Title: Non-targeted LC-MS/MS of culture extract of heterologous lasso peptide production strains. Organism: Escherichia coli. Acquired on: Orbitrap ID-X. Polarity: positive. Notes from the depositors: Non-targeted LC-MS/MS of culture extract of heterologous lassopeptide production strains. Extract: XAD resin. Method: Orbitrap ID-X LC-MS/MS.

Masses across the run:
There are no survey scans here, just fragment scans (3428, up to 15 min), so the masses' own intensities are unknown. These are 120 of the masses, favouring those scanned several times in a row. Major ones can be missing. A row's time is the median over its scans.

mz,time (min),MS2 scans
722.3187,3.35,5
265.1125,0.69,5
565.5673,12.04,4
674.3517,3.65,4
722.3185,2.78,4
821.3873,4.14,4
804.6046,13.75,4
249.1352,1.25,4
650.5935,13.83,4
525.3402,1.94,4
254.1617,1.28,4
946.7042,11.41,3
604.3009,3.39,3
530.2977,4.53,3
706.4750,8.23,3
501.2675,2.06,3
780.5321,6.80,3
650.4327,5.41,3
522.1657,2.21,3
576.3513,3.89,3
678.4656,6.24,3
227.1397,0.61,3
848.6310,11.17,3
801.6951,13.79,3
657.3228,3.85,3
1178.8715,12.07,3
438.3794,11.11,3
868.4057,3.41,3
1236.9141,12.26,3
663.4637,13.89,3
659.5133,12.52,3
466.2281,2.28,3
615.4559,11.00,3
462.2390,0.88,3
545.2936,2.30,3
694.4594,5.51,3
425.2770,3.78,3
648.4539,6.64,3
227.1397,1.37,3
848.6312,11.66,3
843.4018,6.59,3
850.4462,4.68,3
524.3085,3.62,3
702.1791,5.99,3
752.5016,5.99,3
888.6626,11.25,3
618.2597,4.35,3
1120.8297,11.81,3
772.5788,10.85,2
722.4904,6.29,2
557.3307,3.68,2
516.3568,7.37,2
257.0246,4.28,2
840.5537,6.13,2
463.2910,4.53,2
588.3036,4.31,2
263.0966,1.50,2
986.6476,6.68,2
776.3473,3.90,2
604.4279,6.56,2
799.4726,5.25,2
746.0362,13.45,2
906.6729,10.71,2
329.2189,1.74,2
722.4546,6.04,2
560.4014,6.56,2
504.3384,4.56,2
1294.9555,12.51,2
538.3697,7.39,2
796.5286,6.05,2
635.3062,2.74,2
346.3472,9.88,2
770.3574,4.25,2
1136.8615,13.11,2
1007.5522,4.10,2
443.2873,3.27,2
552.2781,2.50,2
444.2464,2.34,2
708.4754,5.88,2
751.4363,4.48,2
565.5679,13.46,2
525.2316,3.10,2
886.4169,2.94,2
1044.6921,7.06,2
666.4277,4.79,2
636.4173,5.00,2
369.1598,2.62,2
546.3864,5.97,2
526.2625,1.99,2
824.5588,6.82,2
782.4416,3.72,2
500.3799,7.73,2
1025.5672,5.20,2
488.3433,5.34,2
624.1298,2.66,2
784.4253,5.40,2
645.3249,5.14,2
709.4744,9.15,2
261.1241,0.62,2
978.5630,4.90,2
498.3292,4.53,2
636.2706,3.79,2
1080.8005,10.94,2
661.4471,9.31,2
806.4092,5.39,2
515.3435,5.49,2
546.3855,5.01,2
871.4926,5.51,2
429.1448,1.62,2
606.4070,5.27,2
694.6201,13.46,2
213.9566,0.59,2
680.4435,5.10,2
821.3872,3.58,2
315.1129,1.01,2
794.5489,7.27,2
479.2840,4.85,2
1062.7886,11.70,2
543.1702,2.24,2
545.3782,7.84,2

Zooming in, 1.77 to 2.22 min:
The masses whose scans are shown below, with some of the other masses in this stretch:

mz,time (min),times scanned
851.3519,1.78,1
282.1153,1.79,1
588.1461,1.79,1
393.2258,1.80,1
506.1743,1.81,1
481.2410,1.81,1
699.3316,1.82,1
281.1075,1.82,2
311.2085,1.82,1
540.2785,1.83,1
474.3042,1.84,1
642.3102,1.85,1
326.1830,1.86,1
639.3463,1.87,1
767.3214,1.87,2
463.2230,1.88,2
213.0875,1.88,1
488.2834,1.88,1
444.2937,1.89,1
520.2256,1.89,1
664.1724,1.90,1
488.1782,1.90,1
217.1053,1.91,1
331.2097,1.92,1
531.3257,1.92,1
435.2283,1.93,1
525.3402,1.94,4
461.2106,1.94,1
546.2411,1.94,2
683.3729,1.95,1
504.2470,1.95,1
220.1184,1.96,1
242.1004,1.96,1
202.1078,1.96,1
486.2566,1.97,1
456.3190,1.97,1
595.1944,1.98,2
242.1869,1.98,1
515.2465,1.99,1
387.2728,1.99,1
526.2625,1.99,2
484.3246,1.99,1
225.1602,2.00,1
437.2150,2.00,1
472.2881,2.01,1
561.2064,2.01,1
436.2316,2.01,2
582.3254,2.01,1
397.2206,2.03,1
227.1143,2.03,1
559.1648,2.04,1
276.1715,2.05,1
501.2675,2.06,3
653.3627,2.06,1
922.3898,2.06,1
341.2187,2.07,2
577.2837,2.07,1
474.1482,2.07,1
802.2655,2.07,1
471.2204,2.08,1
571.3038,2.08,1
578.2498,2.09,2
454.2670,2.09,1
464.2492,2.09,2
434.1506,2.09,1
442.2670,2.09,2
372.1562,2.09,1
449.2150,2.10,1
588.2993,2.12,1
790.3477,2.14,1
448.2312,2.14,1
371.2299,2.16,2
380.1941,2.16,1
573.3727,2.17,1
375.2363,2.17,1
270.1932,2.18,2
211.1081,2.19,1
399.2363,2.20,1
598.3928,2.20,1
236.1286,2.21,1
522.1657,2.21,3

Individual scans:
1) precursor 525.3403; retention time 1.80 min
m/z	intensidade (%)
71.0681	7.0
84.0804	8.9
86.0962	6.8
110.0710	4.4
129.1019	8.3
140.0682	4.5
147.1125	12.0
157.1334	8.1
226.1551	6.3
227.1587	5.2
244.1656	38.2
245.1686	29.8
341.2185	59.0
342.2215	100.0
Ion C25H45N6O6+, likely [M+H]+ of C25H44N6O6; structure open. (p = 0.97). Class: Polypeptides.
Peak formulas, by exact mass:
341.2185 C16H29N4O4+
244.1656 C11H22N3O3+
226.1551 C11H20N3O2+
157.1334 C8H17N2O+
147.1125 C6H15N2O2+
129.1019 C6H13N2O+
110.0710 C5H8N3+
86.0962 C5H12N+
84.0804 C5H10N+
Possible structures for C25H44N6O6 [M+H]+ (probability):
CCC(C)C(NC(=O)C(C)N)C(=O)N1CCCC1C(=O)N1CCCC1C(=O)NC(CCCCN)C(=O)O (in silico): 10%
CC(C)CC(NC(=O)C(C)N)C(=O)N1CCCC1C(=O)N1CCCC1C(=O)NC(CCCCN)C(=O)O (in silico): 5%
none of these: 85%

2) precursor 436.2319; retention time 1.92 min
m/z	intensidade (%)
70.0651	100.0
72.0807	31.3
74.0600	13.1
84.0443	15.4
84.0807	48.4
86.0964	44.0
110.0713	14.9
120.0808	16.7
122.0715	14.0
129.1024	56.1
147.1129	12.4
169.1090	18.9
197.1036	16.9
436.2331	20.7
Ion C19H30N7O5+, likely [M+H]+ of C19H29N7O5; structure open. A better scan would help confirm this. (p = 0.80).
Peak formulas, by exact mass:
436.2331 C19H30N7O5+ precursor
197.1036 C8H13N4O2+
169.1090 C7H13N4O+
147.1129 C6H15N2O2+
129.1024 C6H13N2O+
122.0715 C6H8N3+
120.0808 C8H10N+
110.0713 C5H8N3+
86.0964 C5H12N+
84.0807 C5H10N+
84.0443 C4H6NO+
74.0600 C3H8NO+
72.0807 C4H10N+
70.0651 C4H8N+

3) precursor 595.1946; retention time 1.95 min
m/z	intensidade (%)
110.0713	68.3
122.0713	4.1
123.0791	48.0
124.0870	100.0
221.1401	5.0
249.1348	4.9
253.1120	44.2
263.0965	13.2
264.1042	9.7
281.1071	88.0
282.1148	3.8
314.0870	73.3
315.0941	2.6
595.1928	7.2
Fragments with one fitting formula: 124.0870 C6H10N3+, 110.0713 C5H8N3+. Often a marker: 110.0713 (histidine immonium); isomers are possible. No formula scored well. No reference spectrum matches.

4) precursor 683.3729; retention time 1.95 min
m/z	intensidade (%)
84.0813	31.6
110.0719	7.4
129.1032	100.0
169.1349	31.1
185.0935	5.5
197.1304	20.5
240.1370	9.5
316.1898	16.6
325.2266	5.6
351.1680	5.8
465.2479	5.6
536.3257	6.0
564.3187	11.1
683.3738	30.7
Ion C30H51N8O10+, likely [M+H]+ of C30H50N8O10; structure open. (p = 0.90).
Peak formulas, by exact mass:
683.3738 C30H51N8O10+ precursor
564.3187 C29H40N8O4+•
351.1680 C17H19N8O+
129.1032 C6H13N2O+
110.0719 C5H8N3+
84.0813 C5H10N+
Possible structures for C30H50N8O10 [M+H]+ (probability):
CC(C)C(NC(=O)C1CCCN1C(=O)C(CCCCN)NC(=O)C(CCC(N)=O)NC(=O)C1CCC(=O)N1)C(=O)NC(C(=O)O)C(C)O (in silico): 15%
none of these: 85%

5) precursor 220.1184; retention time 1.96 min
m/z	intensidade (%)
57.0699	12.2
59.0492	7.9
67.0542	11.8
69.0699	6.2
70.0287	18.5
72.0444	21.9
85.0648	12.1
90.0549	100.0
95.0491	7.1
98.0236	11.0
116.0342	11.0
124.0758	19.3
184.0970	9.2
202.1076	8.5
Neutral formula C9H17NO5 ([M+H]+); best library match pantothenic acid, SMILES CC(C)(CO)C(O)C(=O)NCCC(=O)O. Regioisomers cannot be ruled out by MS2.
Peak formulas, by exact mass:
202.1076 C9H16NO4+
184.0970 C9H14NO3+
124.0758 C7H10NO+
116.0342 C4H6NO3+
98.0236 C4H4NO2+
95.0491 C6H7O+
90.0549 C3H8NO2+
85.0648 C5H9O+
72.0444 C3H6NO+
70.0287 C3H4NO+
69.0699 C5H9+
67.0542 C5H7+
59.0492 C3H7O+
57.0699 C4H9+

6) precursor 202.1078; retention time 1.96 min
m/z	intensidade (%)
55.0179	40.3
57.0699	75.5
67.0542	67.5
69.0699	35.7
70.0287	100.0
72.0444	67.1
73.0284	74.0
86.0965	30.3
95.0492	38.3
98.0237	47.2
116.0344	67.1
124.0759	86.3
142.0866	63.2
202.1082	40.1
Elutes with scan 5, and the two masses fit one molecule, C9H17NO5, as [M+H]+ there and [M+H-H2O]+ here. So this ion is probably C9H16NO4+.
Peak formulas, by exact mass:
202.1082 C9H16NO4+ precursor
142.0866 C7H12NO2+
124.0759 C7H10NO+
116.0344 C4H6NO3+
98.0237 C4H4NO2+
95.0492 C6H7O+
86.0965 C5H12N+
73.0284 C3H5O2+
72.0444 C3H6NO+
70.0287 C3H4NO+
69.0699 C5H9+
67.0542 C5H7+
57.0699 C4H9+
55.0179 C3H3O+

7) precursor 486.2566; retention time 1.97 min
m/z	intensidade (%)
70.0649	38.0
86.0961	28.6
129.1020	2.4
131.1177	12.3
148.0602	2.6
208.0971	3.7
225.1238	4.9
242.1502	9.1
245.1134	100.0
The ion is C21H36N5O8+. (p = 1.00).
Peak formulas, by exact mass:
245.1134 C10H17N2O5+
242.1502 C11H20N3O3+
225.1238 C11H17N2O3+
131.1177 C6H15N2O+
86.0961 C5H12N+
70.0649 C4H8N+

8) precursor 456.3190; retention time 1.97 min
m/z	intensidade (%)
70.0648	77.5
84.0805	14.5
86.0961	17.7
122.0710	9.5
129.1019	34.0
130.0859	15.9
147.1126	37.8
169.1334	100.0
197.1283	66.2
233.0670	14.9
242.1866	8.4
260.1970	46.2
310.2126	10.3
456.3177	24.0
Ion C22H42N5O5+, likely [M+H]+ of C22H41N5O5; structure open. (p = 0.99). Class: Polypeptides.
Peak formulas, by exact mass:
456.3177 C22H42N5O5+ precursor
310.2126 C16H28N3O3+
260.1970 C12H26N3O3+
242.1866 C12H24N3O2+
233.0670 C10H9N4O3+
197.1283 C10H17N2O2+
169.1334 C9H17N2O+
147.1126 C6H15N2O2+
130.0859 C6H12NO2+
129.1019 C6H13N2O+
122.0710 C6H8N3+
86.0961 C5H12N+
84.0805 C5H10N+
70.0648 C4H8N+
Possible structures for C22H41N5O5 [M+H]+ (probability):
CC(C)CC(NC(=O)C(NC(=O)C1CCCN1)C(C)C)C(=O)NC(CCCCN)C(=O)O (in silico): 6%
CCC(C)C(NC(=O)C(NC(=O)C1CCCN1)C(C)C)C(=O)NC(CCCCN)C(=O)O (in silico): 4%
none of these: 90%

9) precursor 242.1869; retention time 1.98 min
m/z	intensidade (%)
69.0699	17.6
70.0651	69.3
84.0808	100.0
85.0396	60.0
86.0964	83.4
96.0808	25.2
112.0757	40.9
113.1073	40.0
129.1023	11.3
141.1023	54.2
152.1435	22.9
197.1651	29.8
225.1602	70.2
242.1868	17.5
Ion C12H24N3O2+, likely [M+H]+ of C12H23N3O2; structure open. (p = 0.72).
Peak formulas, by exact mass:
242.1868 C12H24N3O2+ precursor
225.1602 C12H21N2O2+
197.1651 C11H21N2O+
152.1435 C10H18N+
141.1023 C7H13N2O+
129.1023 C6H13N2O+
113.1073 C6H13N2+
112.0757 C6H10NO+
96.0808 C6H10N+
86.0964 C5H12N+
85.0396 C3H5N2O+
84.0808 C5H10N+
70.0651 C4H8N+
69.0699 C5H9+
Possible structures for C12H23N3O2 [M+H]+ (probability):
3-(4-aminobutyl)-6-(2-methylpropyl)piperazine-2,5-dione, CC(C)CC1NC(=O)C(CCCCN)NC1=O: 34%
3-(4-aminobutyl)-6-[(2S)-butan-2-yl]piperazine-2,5-dione, CCC(C)C1NC(=O)C(CCCCN)NC1=O (in silico): 12%
none of these: 54%

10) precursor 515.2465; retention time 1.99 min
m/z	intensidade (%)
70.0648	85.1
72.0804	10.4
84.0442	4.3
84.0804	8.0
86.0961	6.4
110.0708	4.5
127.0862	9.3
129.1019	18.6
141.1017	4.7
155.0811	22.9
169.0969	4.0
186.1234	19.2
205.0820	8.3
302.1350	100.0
Ion C21H35N6O9+, likely [M+H]+ of C21H34N6O9; structure open. (p = 0.97). Class: Carboxylic acids and derivatives.
Peak formulas, by exact mass:
302.1350 C12H20N3O6+
205.0820 C7H13N2O5+
186.1234 C8H16N3O2+
169.0969 C8H13N2O2+
155.0811 C7H11N2O2+
141.1017 C7H13N2O+
129.1019 C6H13N2O+
127.0862 C6H11N2O+
110.0708 C5H8N3+
86.0961 C5H12N+
84.0804 C5H10N+
84.0442 C4H6NO+
72.0804 C4H10N+
70.0648 C4H8N+
Possible structures for C21H34N6O9 [M+H]+ (probability):
CC(C)C(NC(=O)C(N)CC(N)=O)C(=O)N1CCCC1C(=O)NCC(=O)NC(CCC(=O)O)C(=O)O (in silico): 21%
none of these: 79%

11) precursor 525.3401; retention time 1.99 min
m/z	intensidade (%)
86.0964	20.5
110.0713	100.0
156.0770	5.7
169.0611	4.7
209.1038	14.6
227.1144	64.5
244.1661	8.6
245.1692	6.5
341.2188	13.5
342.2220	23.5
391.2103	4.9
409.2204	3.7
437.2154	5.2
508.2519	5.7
Tentative composition C25H45N6O6+. (p = 0.50).
Peak formulas, by exact mass:
341.2188 C16H29N4O4+
244.1661 C11H22N3O3+
227.1144 C9H15N4O3+
209.1038 C9H13N4O2+
169.0611 C7H9N2O3+
156.0770 C6H10N3O2+
110.0713 C5H8N3+
86.0964 C5H12N+

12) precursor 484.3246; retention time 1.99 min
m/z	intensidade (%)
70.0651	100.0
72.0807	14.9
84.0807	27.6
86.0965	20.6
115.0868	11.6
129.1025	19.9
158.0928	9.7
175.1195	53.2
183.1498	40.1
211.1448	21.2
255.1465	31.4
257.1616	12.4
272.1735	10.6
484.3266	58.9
Ion C22H42N7O5+, likely [M+H]+ of C22H41N7O5; structure open. (p = 0.99). Class: Polypeptides.
Peak formulas, by exact mass:
484.3266 C22H42N7O5+ precursor
257.1616 C11H21N4O3+
255.1465 C13H21NO4+•
211.1448 C11H19N2O2+
183.1498 C10H19N2O+
175.1195 C6H15N4O2+
158.0928 C6H12N3O2+
129.1025 C6H13N2O+
115.0868 C5H11N2O+
86.0965 C5H12N+
84.0807 C5H10N+
72.0807 C4H10N+
70.0651 C4H8N+

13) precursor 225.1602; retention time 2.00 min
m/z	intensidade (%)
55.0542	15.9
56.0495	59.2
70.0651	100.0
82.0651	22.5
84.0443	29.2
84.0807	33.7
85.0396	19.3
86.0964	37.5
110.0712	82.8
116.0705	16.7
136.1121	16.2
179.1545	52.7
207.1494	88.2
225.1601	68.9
Elutes with scan 9, and together they fit one molecule, C12H23N3O2, as [M+H]+ there and [M+H-NH3]+ here. So this ion is probably C12H21N2O2+.
Peak formulas, by exact mass:
225.1601 C12H21N2O2+ precursor
207.1494 C12H19N2O+
179.1545 C11H19N2+
136.1121 C9H14N+
116.0705 C5H10NO2+
86.0964 C5H12N+
85.0396 C3H5N2O+
84.0807 C5H10N+
84.0443 C4H6NO+
82.0651 C5H8N+
70.0651 C4H8N+
56.0495 C3H6N+
55.0542 C4H7+

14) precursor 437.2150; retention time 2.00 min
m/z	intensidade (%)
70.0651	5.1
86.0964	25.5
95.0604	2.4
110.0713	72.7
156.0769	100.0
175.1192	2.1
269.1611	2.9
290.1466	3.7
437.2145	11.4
The ion is C19H29N6O6+. (p = 0.96). Class: Polypeptides.
Peak formulas, by exact mass:
437.2145 C19H29N6O6+ precursor
156.0769 C6H10N3O2+
110.0713 C5H8N3+
86.0964 C5H12N+
70.0651 C4H8N+

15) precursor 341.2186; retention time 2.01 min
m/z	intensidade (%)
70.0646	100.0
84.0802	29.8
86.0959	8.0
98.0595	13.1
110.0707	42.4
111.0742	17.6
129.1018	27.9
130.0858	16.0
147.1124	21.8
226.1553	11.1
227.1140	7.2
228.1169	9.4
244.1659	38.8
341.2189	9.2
Level 3: C16H28N4O4 | [M+H]+ | prolylprolyllysine or isomer | NCCCCC(NC(=O)C1CCCN1C(=O)C1CCCN1)C(=O)O.
Peak formulas, by exact mass:
341.2189 C16H29N4O4+ precursor
244.1659 C11H22N3O3+
226.1553 C11H20N3O2+
147.1124 C6H15N2O2+
130.0858 C6H12NO2+
129.1018 C6H13N2O+
110.0707 C5H8N3+
98.0595 C5H8NO+
84.0802 C5H10N+
70.0646 C4H8N+

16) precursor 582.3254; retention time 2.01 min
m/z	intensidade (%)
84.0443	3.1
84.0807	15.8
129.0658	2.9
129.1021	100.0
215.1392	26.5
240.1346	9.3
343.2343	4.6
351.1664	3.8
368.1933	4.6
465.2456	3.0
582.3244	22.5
Ion C26H44N7O8+, likely [M+H]+ of C26H43N7O8; structure open. (p = 0.98). Class: Polypeptides.
Peak formulas, by exact mass:
582.3244 C26H44N7O8+ precursor
368.1933 C16H26N5O5+
343.2343 C16H31N4O4+
240.1346 C11H18N3O3+
215.1392 C10H19N2O3+
129.1021 C6H13N2O+
84.0807 C5H10N+

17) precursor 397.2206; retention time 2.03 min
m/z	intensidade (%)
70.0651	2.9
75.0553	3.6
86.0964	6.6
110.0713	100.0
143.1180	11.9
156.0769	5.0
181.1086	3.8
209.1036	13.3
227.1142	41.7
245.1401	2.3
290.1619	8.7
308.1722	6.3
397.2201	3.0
Ion C17H29N6O5+, likely [M+H]+ of C17H28N6O5; structure open. (p = 1.00). Class: Polypeptides.
Peak formulas, by exact mass:
397.2201 C17H29N6O5+ precursor
308.1722 C14H22N5O3+
290.1619 C14H20N5O2+
227.1142 C9H15N4O3+
209.1036 C9H13N4O2+
156.0769 C6H10N3O2+
143.1180 C7H15N2O+
110.0713 C5H8N3+
86.0964 C5H12N+
Possible structures for C17H28N6O5 [M+H]+ (probability):
CC(C)CC(NC(=O)CN)C(=O)NC(Cc1cnc[nH]1)C(=O)NC(C)C(=O)O (in silico): 12%
CCC(C)C(NC(=O)CN)C(=O)NC(Cc1cnc[nH]1)C(=O)NC(C)C(=O)O (in silico): 10%
none of these: 78%

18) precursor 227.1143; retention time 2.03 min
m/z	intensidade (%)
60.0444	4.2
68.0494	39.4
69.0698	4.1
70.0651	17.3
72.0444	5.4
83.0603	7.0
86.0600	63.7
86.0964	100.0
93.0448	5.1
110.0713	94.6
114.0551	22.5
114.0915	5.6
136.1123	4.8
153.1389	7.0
Ion C9H15N4O3+, likely [M+H]+ of C9H14N4O3; structure open. (p = 0.99). Class: Carboxylic acids and derivatives.
Peak formulas, by exact mass:
114.0915 C6H12NO+
114.0551 C5H8NO2+
110.0713 C5H8N3+
93.0448 C5H5N2+
86.0964 C5H12N+
86.0600 C4H8NO+
83.0603 C4H7N2+
72.0444 C3H6NO+
70.0651 C4H8N+
69.0698 C5H9+
68.0494 C4H6N+
60.0444 C2H6NO+

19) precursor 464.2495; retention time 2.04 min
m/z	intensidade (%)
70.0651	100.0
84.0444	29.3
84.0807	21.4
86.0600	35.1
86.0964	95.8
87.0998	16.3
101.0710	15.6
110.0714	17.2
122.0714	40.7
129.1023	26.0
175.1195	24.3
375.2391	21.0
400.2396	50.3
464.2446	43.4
Ion C20H35N5NaO6+, likely [M+Na]+ of C20H35N5O6; structure open. A better scan would help confirm this. (p = 0.85).
Peak formulas, by exact mass:
464.2446 C20H35N5NaO6+ precursor
375.2391 C20H31N4O3+
175.1195 C6H15N4O2+
129.1023 C6H13N2O+
122.0714 C6H8N3+
110.0714 C5H8N3+
101.0710 C4H9N2O+
86.0964 C5H12N+
86.0600 C4H8NO+
84.0807 C5H10N+
84.0444 C4H6NO+
70.0651 C4H8N+
Possible structures for C20H35N5O6 [M+Na]+ (probability):
CC(C)CC(N)C(=O)NC(C(=O)N1CCCC1C(=O)NC(CC(N)=O)C(=O)O)C(C)C (in silico): 10%
none of these: 90%

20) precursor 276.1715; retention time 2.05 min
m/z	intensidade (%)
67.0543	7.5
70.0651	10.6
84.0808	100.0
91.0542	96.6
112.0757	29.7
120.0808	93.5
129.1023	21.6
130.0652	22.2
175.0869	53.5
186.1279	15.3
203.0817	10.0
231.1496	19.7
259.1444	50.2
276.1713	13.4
Ion C15H22N3O2+, likely [M+H]+ of C15H21N3O2; structure open. (p = 0.97).
Peak formulas, by exact mass:
276.1713 C15H22N3O2+ precursor
259.1444 C15H19N2O2+
231.1496 C14H19N2O+
203.0817 C11H11N2O2+
186.1279 C13H16N+
175.0869 C10H11N2O+
130.0652 C9H8N+
129.1023 C6H13N2O+
120.0808 C8H10N+
112.0757 C6H10NO+
91.0542 C7H7+
84.0808 C5H10N+
70.0651 C4H8N+
67.0543 C5H7+
Possible structures for C15H21N3O2 [M+H]+ (probability):
3-(4-aminobutyl)-6-benzylpiperazine-2,5-dione, NCCCCC1NC(=O)C(Cc2ccccc2)NC1=O: 17%
CC(C)(N)CC1NC(=O)C(Cc2ccccc2)NC1=O (in silico): 5%
none of these: 78%

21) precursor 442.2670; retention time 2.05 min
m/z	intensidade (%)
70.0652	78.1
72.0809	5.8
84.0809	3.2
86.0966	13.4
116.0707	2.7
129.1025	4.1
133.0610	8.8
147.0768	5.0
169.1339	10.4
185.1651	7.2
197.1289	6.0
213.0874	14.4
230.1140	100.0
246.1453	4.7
Comes out with scan 19, and the two masses fit one molecule, C20H35N5O6, as [M+Na]+ there and [M+H]+ here. The ion is then C20H36N5O6+.
Peak formulas, by exact mass:
246.1453 C10H20N3O4+
230.1140 C9H16N3O4+
213.0874 C9H13N2O4+
197.1289 C10H17N2O2+
185.1651 C10H21N2O+
169.1339 C9H17N2O+
147.0768 C5H11N2O3+
133.0610 C4H9N2O3+
129.1025 C6H13N2O+
86.0966 C5H12N+
72.0809 C4H10N+
70.0652 C4H8N+
Possible structures for C20H35N5O6 [M+H]+ (probability):
CC(C)CC(N)C(=O)NC(C(=O)N1CCCC1C(=O)NC(CC(N)=O)C(=O)O)C(C)C (in silico): 7%
CCC(C)C(N)C(=O)NC(C(=O)N1CCCC1C(=O)NC(CC(N)=O)C(=O)O)C(C)C (in silico): 4%
none of these: 89%

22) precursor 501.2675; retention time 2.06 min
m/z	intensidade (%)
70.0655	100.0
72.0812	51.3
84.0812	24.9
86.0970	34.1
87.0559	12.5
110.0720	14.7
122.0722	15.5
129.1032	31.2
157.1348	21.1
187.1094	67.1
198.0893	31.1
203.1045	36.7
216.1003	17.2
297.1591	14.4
Ion C21H37N6O8+, likely [M+H]+ of C21H36N6O8; structure open. (p = 0.92). Class: Polypeptides. A better scan would help confirm this.
Peak formulas, by exact mass:
297.1591 C18H21N2O2+
203.1045 C9H11N6+
129.1032 C6H13N2O+
122.0722 C6H8N3+
110.0720 C5H8N3+
87.0559 C3H7N2O+
86.0970 C5H12N+
84.0812 C5H10N+
72.0812 C4H10N+
70.0655 C4H8N+

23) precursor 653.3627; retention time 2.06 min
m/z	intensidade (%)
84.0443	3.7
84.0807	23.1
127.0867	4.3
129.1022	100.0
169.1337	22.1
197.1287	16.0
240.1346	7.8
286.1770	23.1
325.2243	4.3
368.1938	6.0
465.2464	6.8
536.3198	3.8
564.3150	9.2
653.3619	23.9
Ion C29H49N8O9+, likely [M+H]+ of C29H48N8O9; structure open. (p = 0.99). Class: Polypeptides.
Peak formulas, by exact mass:
653.3619 C29H49N8O9+ precursor
564.3150 C26H42N7O7+
465.2464 C21H33N6O6+
368.1938 C16H26N5O5+
325.2243 C16H29N4O3+
240.1346 C11H18N3O3+
197.1287 C10H17N2O2+
169.1337 C9H17N2O+
129.1022 C6H13N2O+
127.0867 C6H11N2O+
84.0807 C5H10N+
Possible structures for C29H48N8O9 [M+H]+ (probability):
CC(NC(=O)C(NC(=O)C1CCCN1C(=O)C(CCCCN)NC(=O)C(CCC(N)=O)NC(=O)C1CCC(=O)N1)C(C)C)C(=O)O (in silico): 10%
none of these: 90%

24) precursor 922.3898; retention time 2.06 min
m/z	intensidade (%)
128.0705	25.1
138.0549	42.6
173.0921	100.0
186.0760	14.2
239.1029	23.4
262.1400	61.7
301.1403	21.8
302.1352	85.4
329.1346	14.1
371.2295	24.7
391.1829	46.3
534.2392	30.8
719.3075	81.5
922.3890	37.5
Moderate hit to (NAG)(anNAM)-AemA, C(CC(=O)NC(CCCC(N)C(=O)O)C(=O)NC(C)C(=O)O)C(NC(=O)C(C)NC(=O)C(C)OC1C(NC(C)=O)C2OCC(O2)C1OC1OC(CO)C(O)C(O)C1NC(C)=O)C(=O)O; C37H59N7O20 as [M+H]+. The formula is firmer than the structure.
Peak formulas, by exact mass:
922.3890 C37H60N7O20+ precursor
262.1400 C10H20N3O5+
239.1029 C11H15N2O4+
186.0760 C8H12NO4+
173.0921 C7H13N2O3+
138.0549 C7H8NO2+
128.0705 C6H10NO2+

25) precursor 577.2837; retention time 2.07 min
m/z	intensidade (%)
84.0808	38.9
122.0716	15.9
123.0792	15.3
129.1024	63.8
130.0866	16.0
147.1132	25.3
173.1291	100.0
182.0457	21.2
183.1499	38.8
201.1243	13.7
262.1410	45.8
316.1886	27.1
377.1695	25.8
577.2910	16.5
Ion C23H41N6O11+, likely [M+H]+ of C23H40N6O11; structure open. (p = 0.92). Class: Carboxylic acids and derivatives.
Peak formulas, by exact mass:
377.1695 C16H27NO9+•
201.1243 C9H17N2O3+
183.1499 C10H19N2O+
173.1291 C8H17N2O2+
147.1132 C6H15N2O2+
130.0866 C6H12NO2+
129.1024 C6H13N2O+
123.0792 C6H9N3+•
122.0716 C6H8N3+
84.0808 C5H10N+
Possible structures for C23H40N6O11 [M+H]+ (probability):
CC(C)C(NC(=O)C(N)C(C)O)C(=O)NC(CC(=O)O)C(=O)NC(CC(=O)O)C(=O)NC(CCCCN)C(=O)O (in silico): 13%
none of these: 87%

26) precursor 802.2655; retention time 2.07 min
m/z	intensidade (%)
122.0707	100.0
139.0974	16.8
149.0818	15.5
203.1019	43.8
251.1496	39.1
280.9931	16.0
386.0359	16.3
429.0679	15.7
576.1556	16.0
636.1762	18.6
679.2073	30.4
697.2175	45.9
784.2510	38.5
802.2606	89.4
Fragments with one fitting formula: 139.0974 C6H11N4+, 122.0707 C6H8N3+. No formula scored well. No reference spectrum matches.

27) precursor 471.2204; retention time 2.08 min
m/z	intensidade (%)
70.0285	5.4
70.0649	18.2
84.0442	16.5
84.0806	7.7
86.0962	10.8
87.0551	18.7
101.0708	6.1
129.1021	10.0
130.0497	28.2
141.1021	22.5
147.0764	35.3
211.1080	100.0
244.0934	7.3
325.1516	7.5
Ion C19H31N6O8+, likely [M+H]+ of C19H30N6O8; structure open. (p = 0.94). Class: Carboxylic acids and derivatives.
Peak formulas, by exact mass:
325.1516 C14H21N4O5+
244.0934 C9H14N3O5+
211.1080 C10H15N2O3+
147.0764 C5H11N2O3+
141.1021 C7H13N2O+
130.0497 C5H8NO3+
129.1021 C6H13N2O+
101.0708 C4H9N2O+
87.0551 C3H7N2O+
86.0962 C5H12N+
84.0806 C5H10N+
84.0442 C4H6NO+
70.0649 C4H8N+
70.0285 C3H4NO+

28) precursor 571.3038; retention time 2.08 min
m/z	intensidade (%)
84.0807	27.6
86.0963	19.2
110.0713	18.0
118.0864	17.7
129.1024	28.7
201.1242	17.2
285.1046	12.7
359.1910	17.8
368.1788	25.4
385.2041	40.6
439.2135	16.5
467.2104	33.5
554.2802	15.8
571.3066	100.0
Fragments with one fitting formula: 129.1024 C6H13N2O+, 118.0864 C5H12NO2+, 110.0713 C5H8N3+, 86.0963 C5H12N+, 84.0807 C5H10N+. Often a marker: 110.0713 (histidine immonium), 86.0963 (leucine or isoleucine immonium), 84.0807 (lysine or pipecolate immonium); isomers are possible. No formula scored well. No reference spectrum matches.

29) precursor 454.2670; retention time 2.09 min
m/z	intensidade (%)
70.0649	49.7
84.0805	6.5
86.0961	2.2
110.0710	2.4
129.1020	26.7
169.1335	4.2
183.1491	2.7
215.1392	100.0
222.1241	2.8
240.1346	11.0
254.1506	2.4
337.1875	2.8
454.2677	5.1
The ion is C21H36N5O6+. (p = 0.99).
Peak formulas, by exact mass:
454.2677 C21H36N5O6+ precursor
240.1346 C11H18N3O3+
215.1392 C10H19N2O3+
169.1335 C9H17N2O+
129.1020 C6H13N2O+
84.0805 C5H10N+
70.0649 C4H8N+

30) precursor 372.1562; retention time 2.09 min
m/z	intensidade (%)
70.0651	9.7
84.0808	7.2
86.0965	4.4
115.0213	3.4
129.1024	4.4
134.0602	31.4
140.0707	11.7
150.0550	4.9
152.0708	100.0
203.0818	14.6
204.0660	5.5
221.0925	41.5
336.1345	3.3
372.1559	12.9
Ion C19H22N3O5+, likely [M+H]+ of C19H21N3O5; structure open. (p = 0.88).
Peak formulas, by exact mass:
372.1559 C19H22N3O5+ precursor
221.0925 C11H13N2O3+
204.0660 C11H10NO3+
203.0818 C11H11N2O2+
152.0708 C8H10NO2+
150.0550 C8H8NO2+
140.0707 C7H10NO2+
134.0602 C8H8NO+
129.1024 C6H13N2O+
86.0965 C5H12N+
84.0808 C5H10N+
70.0651 C4H8N+

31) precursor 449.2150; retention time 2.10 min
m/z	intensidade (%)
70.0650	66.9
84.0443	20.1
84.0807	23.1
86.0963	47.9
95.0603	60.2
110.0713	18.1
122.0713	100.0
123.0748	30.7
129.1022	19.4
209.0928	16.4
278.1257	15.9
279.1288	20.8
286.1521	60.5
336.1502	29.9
Fragments with one fitting formula: 129.1022 C6H13N2O+, 122.0713 C6H8N3+, 110.0713 C5H8N3+, 95.0603 C5H7N2+, 86.0963 C5H12N+, 84.0807 C5H10N+, 84.0443 C4H6NO+, 70.0650 C4H8N+. Often a marker: 110.0713 (histidine immonium), 86.0963 (leucine or isoleucine immonium), 84.0807 (lysine or pipecolate immonium); isomers are possible. No formula scored well. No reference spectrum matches.

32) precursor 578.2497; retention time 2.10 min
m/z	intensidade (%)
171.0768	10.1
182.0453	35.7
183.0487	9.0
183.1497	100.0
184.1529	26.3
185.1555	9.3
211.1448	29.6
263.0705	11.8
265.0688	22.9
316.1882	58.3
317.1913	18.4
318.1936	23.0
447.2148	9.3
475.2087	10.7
Ion C23H40N5O10S+, likely [M+H]+ of C23H39N5O10S; structure open. (p = 0.98). Class: Polypeptides.
Peak formulas, by exact mass:
475.2087 C16H35N4O10S+
318.1936 C16H24N5O2+
265.0688 C17H13OS+
211.1448 C11H19N2O2+
183.1497 C10H19N2O+
171.0768 C7H11N2O3+

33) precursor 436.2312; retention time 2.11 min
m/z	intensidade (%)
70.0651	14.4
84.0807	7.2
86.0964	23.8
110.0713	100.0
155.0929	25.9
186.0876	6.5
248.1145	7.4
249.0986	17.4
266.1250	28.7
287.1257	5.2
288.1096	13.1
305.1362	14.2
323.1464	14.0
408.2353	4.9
Ion C19H30N7O5+, likely [M+H]+ of C19H29N7O5; structure open. (p = 0.95).
Peak formulas, by exact mass:
408.2353 C18H30N7O4+
323.1464 C13H19N6O4+
305.1362 C13H17N6O3+
288.1096 C13H14N5O3+
287.1257 C13H15N6O2+
266.1250 C11H16N5O3+
249.0986 C11H13N4O3+
248.1145 C11H14N5O2+
186.0876 C7H12N3O3+
155.0929 C6H11N4O+
110.0713 C5H8N3+
86.0964 C5H12N+
84.0807 C5H10N+
70.0651 C4H8N+

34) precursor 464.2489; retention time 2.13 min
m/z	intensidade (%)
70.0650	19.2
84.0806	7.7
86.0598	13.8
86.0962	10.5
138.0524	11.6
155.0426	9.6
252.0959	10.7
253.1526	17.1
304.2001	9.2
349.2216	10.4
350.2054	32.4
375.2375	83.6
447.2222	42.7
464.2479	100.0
Ion C20H35N5NaO6+, likely [M+Na]+ of C20H35N5O6; structure open. (p = 0.94).
Peak formulas, by exact mass:
464.2479 C20H35N5NaO6+ precursor
447.2222 C20H32N4NaO6+
375.2375 C18H32N4NaO3+
350.2054 C16H29N3NaO4+
349.2216 C16H30N4NaO3+
304.2001 C15H27N3NaO2+
253.1526 C11H22N2NaO3+
252.0959 C9H15N3NaO4+
155.0426 C4H8N2NaO3+
138.0524 C5H9NNaO2+
86.0962 C5H12N+
86.0598 C4H8NO+
84.0806 C5H10N+
70.0650 C4H8N+
Possible structures for C20H35N5O6 [M+Na]+ (probability):
CC(C)CC(N)C(=O)NC(C(=O)N1CCCC1C(=O)NC(CC(N)=O)C(=O)O)C(C)C (in silico): 13%
CCC(C)C(N)C(=O)NC(C(=O)N1CCCC1C(=O)NC(CC(N)=O)C(=O)O)C(C)C (in silico): 3%
none of these: 84%

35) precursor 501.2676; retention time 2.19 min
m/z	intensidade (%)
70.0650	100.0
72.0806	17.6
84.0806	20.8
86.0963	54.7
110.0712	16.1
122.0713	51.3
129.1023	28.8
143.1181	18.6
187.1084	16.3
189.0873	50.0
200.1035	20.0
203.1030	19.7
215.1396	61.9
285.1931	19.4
Ion C21H37N6O8+, likely [M+H]+ of C21H36N6O8; structure open. A better scan would help confirm this. (p = 0.80).
Peak formulas, by exact mass:
285.1931 C13H25N4O3+
215.1396 C10H19N2O3+
203.1030 C8H15N2O4+
200.1035 C8H14N3O3+
189.0873 C7H13N2O4+
187.1084 C8H15N2O3+
143.1181 C7H15N2O+
129.1023 C6H13N2O+
122.0713 C6H8N3+
110.0712 C5H8N3+
86.0963 C5H12N+
84.0806 C5H10N+
72.0806 C4H10N+
70.0650 C4H8N+

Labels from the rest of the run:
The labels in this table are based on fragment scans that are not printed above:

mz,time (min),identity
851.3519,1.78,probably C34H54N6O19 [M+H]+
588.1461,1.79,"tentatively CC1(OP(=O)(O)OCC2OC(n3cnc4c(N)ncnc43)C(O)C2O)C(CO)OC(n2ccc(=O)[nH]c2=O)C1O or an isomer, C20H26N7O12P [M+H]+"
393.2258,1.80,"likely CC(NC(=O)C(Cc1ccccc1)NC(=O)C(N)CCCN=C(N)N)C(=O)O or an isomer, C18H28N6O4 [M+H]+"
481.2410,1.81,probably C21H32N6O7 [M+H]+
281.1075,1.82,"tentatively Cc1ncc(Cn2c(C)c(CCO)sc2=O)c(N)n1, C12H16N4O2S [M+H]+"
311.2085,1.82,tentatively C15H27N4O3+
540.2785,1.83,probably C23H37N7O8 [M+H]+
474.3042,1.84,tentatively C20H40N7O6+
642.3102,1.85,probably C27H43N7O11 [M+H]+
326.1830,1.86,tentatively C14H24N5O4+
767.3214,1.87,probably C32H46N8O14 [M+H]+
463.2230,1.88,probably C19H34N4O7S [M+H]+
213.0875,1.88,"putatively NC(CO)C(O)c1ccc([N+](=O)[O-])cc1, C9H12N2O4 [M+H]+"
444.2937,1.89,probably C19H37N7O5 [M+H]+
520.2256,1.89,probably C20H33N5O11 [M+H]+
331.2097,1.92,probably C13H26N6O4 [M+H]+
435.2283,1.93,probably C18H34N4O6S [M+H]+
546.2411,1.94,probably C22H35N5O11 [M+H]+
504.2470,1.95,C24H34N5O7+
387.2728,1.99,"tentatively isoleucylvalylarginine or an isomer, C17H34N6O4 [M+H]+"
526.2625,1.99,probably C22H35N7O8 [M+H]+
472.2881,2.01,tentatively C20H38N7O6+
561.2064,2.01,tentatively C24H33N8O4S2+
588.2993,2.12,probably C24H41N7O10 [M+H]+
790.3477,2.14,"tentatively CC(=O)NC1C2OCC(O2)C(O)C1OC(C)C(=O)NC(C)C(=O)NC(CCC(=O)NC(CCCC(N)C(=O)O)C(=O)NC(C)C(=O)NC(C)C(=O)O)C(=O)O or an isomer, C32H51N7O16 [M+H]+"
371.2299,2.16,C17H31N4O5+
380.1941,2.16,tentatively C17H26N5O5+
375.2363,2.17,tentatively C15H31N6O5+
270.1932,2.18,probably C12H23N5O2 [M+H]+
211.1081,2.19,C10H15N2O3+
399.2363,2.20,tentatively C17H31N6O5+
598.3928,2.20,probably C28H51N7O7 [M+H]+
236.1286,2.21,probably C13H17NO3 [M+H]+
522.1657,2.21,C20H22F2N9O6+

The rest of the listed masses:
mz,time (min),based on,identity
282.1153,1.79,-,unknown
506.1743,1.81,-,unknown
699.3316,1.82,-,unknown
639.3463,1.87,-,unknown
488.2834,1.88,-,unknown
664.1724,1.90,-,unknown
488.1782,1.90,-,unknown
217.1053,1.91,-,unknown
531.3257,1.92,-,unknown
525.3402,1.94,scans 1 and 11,probably C25H44N6O6 [M+H]+
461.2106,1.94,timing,probably [2M+Na]+ of the molecule that gives 220.1184 (putatively pantothenic acid)
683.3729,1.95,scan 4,probably C30H50N8O10 [M+H]+
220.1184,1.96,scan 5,"putatively pantothenic acid, C9H17NO5 [M+H]+"
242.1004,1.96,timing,probably [M+Na]+ of the molecule that gives 220.1184 (putatively pantothenic acid)
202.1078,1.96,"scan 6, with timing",probably [M+H-H2O]+ of the molecule that gives 220.1184 (putatively pantothenic acid)
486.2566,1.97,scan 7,C21H36N5O8+
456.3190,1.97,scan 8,probably C22H41N5O5 [M+H]+
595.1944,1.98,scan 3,unknown
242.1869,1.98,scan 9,probably C12H23N3O2 [M+H]+
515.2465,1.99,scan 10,probably C21H34N6O9 [M+H]+
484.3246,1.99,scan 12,probably C22H41N7O5 [M+H]+
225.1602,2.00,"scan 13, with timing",probably [M+H-NH3]+ of the molecule that gives 242.1869 (C12H23N3O2)
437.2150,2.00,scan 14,C19H29N6O6+
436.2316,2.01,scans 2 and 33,probably C19H29N7O5 [M+H]+
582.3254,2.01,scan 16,probably C26H43N7O8 [M+H]+
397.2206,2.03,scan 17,probably C17H28N6O5 [M+H]+
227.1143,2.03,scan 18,probably C9H14N4O3 [M+H]+
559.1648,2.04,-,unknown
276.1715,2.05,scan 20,probably C15H21N3O2 [M+H]+
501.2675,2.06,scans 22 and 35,probably C21H36N6O8 [M+H]+
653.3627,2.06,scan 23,probably C29H48N8O9 [M+H]+
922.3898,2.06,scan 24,"tentatively (NAG)(anNAM)-AemA or an isomer, C37H59N7O20 [M+H]+"
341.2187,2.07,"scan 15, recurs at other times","tentatively prolylprolyllysine or an isomer, C16H28N4O4 [M+H]+ (perhaps background, or a peak's tail)"
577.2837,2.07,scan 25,probably C23H40N6O11 [M+H]+
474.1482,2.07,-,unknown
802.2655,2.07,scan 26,unknown
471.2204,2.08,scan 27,probably C19H30N6O8 [M+H]+
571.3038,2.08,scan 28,unknown
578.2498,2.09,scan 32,probably C23H39N5O10S [M+H]+
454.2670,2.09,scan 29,C21H36N5O6+
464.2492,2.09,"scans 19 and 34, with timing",probably [M+Na]+ of the molecule that gives 442.2670 (C20H35N5O6)
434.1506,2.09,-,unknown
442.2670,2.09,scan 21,probably C20H35N5O6 [M+H]+
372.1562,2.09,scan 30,probably C19H21N3O5 [M+H]+
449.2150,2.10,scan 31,unknown
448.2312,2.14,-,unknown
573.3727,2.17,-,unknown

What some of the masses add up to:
- At 1.96 min, 4 masses probably come from one molecule, putatively pantothenic acid (C9H17NO5): 220.1184 [M+H]+, 242.1004 [M+Na]+, 202.1078 [M+H-H2O]+ and 461.2106 [2M+Na]+.
- At 1.98 min, 2 masses probably come from one molecule, C12H23N3O2: 242.1869 [M+H]+ and 225.1602 [M+H-NH3]+.
- At 2.09 min, 2 masses probably come from one molecule, C20H35N5O6: 442.2670 [M+H]+ and 464.2492 [M+Na]+.